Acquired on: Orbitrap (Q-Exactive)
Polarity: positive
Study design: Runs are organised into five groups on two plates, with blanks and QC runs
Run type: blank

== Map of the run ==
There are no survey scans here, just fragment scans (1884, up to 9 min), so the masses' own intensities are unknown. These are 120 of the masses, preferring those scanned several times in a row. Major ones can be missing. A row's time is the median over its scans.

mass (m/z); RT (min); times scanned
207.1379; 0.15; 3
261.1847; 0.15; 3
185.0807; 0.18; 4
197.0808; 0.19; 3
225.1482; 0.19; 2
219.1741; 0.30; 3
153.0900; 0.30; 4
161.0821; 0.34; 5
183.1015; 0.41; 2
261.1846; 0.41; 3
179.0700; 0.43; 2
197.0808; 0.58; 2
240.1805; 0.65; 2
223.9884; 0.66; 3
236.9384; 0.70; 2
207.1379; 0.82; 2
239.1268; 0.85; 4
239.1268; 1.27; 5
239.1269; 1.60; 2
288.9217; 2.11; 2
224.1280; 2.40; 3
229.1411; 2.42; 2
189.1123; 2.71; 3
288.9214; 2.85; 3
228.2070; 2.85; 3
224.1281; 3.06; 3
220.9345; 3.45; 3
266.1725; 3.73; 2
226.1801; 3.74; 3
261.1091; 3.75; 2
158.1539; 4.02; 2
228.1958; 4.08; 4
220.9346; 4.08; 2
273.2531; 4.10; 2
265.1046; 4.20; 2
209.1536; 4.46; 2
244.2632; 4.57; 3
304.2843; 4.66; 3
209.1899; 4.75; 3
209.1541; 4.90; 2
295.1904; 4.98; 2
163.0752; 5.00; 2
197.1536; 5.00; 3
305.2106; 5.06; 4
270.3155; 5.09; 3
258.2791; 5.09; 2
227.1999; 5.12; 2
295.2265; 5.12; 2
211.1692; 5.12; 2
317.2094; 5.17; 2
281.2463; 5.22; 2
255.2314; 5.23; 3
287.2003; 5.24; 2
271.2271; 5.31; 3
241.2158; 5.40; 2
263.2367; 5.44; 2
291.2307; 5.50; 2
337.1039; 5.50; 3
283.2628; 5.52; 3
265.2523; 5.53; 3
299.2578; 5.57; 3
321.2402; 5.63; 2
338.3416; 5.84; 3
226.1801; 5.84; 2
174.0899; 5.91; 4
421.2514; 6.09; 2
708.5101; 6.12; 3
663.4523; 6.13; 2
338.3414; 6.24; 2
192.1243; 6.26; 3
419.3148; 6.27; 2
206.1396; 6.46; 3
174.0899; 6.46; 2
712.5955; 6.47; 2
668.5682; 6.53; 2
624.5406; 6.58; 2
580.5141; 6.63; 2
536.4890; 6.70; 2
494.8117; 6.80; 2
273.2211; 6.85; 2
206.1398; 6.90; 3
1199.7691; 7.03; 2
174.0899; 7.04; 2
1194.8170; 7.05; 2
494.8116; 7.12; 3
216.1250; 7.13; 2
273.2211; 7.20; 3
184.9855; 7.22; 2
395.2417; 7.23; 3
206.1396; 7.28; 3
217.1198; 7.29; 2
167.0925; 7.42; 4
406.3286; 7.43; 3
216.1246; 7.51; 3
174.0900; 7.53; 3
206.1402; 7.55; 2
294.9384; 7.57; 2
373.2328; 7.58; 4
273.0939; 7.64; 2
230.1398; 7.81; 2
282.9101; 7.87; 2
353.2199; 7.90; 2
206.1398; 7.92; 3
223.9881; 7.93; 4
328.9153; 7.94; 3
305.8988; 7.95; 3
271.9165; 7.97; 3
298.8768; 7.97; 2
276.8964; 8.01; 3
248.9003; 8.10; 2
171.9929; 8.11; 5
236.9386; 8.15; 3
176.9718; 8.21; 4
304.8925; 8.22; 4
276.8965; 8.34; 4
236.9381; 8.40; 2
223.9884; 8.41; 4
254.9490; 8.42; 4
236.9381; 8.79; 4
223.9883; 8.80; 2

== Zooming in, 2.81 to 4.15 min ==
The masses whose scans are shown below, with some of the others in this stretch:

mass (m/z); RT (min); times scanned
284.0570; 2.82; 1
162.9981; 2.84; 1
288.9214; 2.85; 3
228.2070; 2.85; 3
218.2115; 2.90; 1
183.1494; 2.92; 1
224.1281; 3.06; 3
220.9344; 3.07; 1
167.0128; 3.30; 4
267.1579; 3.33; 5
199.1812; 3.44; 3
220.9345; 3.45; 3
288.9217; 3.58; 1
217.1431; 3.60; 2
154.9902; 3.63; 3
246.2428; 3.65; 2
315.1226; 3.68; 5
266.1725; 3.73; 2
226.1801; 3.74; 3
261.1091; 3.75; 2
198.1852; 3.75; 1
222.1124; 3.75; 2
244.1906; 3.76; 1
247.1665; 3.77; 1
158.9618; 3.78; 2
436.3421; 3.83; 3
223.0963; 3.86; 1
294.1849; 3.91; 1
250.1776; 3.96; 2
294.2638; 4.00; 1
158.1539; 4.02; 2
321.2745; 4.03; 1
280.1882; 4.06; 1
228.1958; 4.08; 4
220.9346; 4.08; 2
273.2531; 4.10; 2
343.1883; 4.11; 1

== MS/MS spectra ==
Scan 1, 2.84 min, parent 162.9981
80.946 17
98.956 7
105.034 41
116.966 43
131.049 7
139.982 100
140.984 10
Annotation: Reads as inorganic or metal-containing ion. Estimated probability 0.80.

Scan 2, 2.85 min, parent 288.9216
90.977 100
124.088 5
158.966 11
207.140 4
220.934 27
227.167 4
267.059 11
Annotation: Reads as inorganic or metal-containing ion. Estimated probability 0.80.

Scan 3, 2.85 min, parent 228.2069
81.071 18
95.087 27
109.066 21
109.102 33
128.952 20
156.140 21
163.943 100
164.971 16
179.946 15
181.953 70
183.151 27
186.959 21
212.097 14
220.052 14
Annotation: Ion formula probably C12H26N3O+. This scan alone may not settle the call.

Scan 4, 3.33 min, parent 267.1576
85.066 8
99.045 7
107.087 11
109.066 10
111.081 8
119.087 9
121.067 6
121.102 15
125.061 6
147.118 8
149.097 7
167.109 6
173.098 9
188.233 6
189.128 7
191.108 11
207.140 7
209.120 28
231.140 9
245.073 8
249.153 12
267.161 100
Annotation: Fragments with one fitting formula: 111.081 C7H11O+.

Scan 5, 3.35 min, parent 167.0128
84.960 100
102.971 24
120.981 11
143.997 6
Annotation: Reads as inorganic or metal-containing ion. Estimated probability 0.80.

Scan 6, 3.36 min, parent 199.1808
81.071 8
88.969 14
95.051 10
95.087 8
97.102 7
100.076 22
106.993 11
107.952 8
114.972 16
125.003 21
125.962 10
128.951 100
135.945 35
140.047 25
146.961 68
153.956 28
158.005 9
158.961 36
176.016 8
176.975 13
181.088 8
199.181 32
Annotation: Fragments with one fitting formula: 100.076 C5H10NO+.

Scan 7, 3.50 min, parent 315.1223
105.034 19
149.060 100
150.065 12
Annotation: Likely Diethylene glycol dibenzoate, O=C(OCCOCCOC(=O)c1ccccc1)c1ccccc1 or a close isomer (C18H18O5, [M+H]+). Estimated probability 0.89.
Candidates for C18H18O5 [M+H]+, with the chance of each: Diethylene glycol dibenzoate, O=C(OCCOCCOC(=O)c1ccccc1)c1ccccc1, p=0.42; not listed, p=0.58

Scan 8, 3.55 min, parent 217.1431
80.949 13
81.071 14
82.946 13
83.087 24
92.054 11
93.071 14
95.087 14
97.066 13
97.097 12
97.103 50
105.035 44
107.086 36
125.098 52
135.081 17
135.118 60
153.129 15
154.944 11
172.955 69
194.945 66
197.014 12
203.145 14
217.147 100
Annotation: Composition C11H21O4+; not identified further. This scan alone may not settle the call.

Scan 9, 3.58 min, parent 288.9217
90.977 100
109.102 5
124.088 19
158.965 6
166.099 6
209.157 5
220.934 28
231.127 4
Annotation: Reads as inorganic or metal-containing ion. Estimated probability 0.80.

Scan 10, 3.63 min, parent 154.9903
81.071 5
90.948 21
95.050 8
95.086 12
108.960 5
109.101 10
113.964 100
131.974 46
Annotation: Probably not a sample metabolite as such: iron adduct ion, FeC4H7N2O+. Estimated probability 0.92.

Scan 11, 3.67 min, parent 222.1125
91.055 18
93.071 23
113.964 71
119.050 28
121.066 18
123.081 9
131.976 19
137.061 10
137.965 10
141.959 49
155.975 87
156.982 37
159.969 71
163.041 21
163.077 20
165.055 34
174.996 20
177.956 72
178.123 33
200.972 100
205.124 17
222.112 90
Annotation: Composition C12H16NO3+; not identified further. This scan alone may not settle the call. Much of the strong signal is not assigned to this ion.

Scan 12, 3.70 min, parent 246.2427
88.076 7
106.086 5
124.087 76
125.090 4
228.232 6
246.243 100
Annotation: Composition C14H32NO2+; not identified further.

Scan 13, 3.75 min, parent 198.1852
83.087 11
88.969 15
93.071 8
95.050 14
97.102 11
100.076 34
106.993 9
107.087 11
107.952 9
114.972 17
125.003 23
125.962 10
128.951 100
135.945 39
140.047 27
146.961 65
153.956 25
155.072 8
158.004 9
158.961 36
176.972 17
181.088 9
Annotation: Composition C12H24NO+; not identified further. This scan alone may not settle the call. Much of the strong signal is not assigned to this ion.

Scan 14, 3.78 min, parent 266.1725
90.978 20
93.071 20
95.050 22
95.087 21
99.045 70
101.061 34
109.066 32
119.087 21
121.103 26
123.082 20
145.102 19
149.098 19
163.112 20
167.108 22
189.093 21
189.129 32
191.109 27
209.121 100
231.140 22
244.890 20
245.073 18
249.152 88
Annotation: Unassigned.

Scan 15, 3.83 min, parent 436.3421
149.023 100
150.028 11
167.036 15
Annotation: C26H46NO4+; most likely C26H42O4 as [M+NH4]+. No structure assigned. Estimated probability 0.87. Class: Benzene and substituted derivatives. This scan alone may not settle the call.
Candidates for C26H42O4 [M+NH4]+, with the chance of each: Dinonyl phthalate, CCCCCCCCCOC(=O)c1ccccc1C(=O)OCCCCCCCCC, p=0.10; Octyl decyl phthalate, CCCCCCCCCCOC(=O)c1ccccc1C(=O)OCCCCCCCC, p=0.05; 1-O-heptyl 2-O-undecyl benzene-1,2-dicarboxylate, CCCCCCCCCCCOC(=O)c1ccccc1C(=O)OCCCCCCC, p=0.03; bis(2-ethylheptyl) benzene-1,2-dicarboxylate, CCCCCC(CC)COC(=O)c1ccccc1C(=O)OCC(CC)CCCCC, p=0.03; not listed, p=0.79

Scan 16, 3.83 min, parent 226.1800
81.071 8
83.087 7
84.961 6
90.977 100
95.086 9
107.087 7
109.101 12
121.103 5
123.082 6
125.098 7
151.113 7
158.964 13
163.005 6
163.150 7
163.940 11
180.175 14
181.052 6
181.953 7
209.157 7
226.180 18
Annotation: Composition C13H24NO2+; not identified further. This scan alone may not settle the call. Much of the strong signal is not assigned to this ion.

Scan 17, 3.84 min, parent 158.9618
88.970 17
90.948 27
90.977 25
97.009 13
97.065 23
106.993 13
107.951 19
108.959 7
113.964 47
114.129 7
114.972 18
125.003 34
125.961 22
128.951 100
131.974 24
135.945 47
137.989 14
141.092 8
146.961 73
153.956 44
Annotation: Reads as salt cluster ion. Estimated probability 0.80.

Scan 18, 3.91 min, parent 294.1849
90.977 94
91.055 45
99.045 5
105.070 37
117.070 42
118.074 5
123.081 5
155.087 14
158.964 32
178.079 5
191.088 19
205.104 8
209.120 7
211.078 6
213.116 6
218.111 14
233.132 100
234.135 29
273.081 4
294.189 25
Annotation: Fragments with one fitting formula: 117.070 C9H9+, 105.070 C8H9+, 91.055 C7H7+. Possible markers: 91.055 (benzyl or tropylium).

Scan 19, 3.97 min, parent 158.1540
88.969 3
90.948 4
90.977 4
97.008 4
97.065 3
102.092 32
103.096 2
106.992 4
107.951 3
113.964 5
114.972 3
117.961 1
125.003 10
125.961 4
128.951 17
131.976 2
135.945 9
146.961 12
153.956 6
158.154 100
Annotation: Ion formula probably C9H20NO+.

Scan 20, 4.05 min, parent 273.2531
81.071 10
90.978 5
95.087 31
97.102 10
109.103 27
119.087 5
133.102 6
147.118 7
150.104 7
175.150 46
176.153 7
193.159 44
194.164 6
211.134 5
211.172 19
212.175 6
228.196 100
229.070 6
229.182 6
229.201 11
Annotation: Composition C15H33N2O2+; not identified further. This scan alone may not settle the call.

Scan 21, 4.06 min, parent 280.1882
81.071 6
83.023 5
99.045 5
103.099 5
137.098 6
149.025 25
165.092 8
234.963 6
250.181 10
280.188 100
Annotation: Ion formula probably C14H27NNaO3+.

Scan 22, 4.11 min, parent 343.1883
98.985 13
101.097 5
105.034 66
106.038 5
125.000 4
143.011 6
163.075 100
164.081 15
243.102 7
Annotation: Ion formula probably C14H32O7P+. This scan alone may not settle the call. Estimated probability 0.73.
Candidates for C14H31O7P [M+H]+, with the chance of each: bis(2-butoxyethyl) 2-hydroxyethyl phosphate, CCCCOCCOP(=O)(OCCO)OCCOCCCC, p=0.30; 2-butoxyethyl bis(2-ethoxyethyl) phosphate, CCCCOCCOP(=O)(OCCOCC)OCCOCC, p=0.03; not listed, p=0.67

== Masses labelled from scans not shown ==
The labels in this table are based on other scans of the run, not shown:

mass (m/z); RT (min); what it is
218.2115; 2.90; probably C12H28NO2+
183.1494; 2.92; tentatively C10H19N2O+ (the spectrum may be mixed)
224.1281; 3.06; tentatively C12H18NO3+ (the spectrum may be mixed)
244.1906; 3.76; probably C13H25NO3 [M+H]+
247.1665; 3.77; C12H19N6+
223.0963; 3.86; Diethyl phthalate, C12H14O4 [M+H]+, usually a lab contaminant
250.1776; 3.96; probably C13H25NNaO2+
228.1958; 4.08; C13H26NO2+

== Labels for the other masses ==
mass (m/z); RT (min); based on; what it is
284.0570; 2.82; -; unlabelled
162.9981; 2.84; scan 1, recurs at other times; probably an inorganic or metal-containing ion (perhaps background, or a peak's tail)
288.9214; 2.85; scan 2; probably an inorganic or metal-containing ion
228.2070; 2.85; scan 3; tentatively C12H26N3O+
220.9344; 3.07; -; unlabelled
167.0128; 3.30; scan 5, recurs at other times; probably an inorganic or metal-containing ion (perhaps background, or a peak's tail)
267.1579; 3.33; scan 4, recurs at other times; unlabelled (perhaps background, or a peak's tail)
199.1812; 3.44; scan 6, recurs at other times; unlabelled (perhaps background, or a peak's tail)
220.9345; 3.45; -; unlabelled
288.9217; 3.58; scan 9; probably an inorganic or metal-containing ion
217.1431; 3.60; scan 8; probably C11H21O4+
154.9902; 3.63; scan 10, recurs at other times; probably an iron adduct ion (perhaps background, or a peak's tail)
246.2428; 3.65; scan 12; probably C14H32NO2+
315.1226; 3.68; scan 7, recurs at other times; likely Diethylene glycol dibenzoate or an isomer, C18H18O5 [M+H]+, usually a lab contaminant (perhaps background, or a peak's tail)
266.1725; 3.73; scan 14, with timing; probably [M+Na]+ of the molecule that gives 244.1906 (C13H25NO3)
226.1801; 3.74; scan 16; probably C13H24NO2+ (the spectrum may be mixed)
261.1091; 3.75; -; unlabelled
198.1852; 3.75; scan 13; probably C12H24NO+ (the spectrum may be mixed)
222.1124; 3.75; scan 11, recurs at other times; probably C12H16NO3+ (the spectrum may be mixed) (perhaps background, or a peak's tail)
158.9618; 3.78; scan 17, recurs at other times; probably a salt cluster ion (perhaps background, or a peak's tail)
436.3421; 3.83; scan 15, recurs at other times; probably C26H42O4 [M+NH4]+ (perhaps background, or a peak's tail)
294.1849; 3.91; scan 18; unlabelled
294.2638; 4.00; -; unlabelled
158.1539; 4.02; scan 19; tentatively C9H20NO+
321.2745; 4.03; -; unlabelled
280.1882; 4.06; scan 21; tentatively C14H27NNaO3+
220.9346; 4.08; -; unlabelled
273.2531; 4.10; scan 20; probably C15H33N2O2+
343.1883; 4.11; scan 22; tentatively C14H32O7P+

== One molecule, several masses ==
- At 3.76 min, 2 masses probably come from one molecule, C13H25NO3: 244.1906 [M+H]+ and 266.1725 [M+Na]+.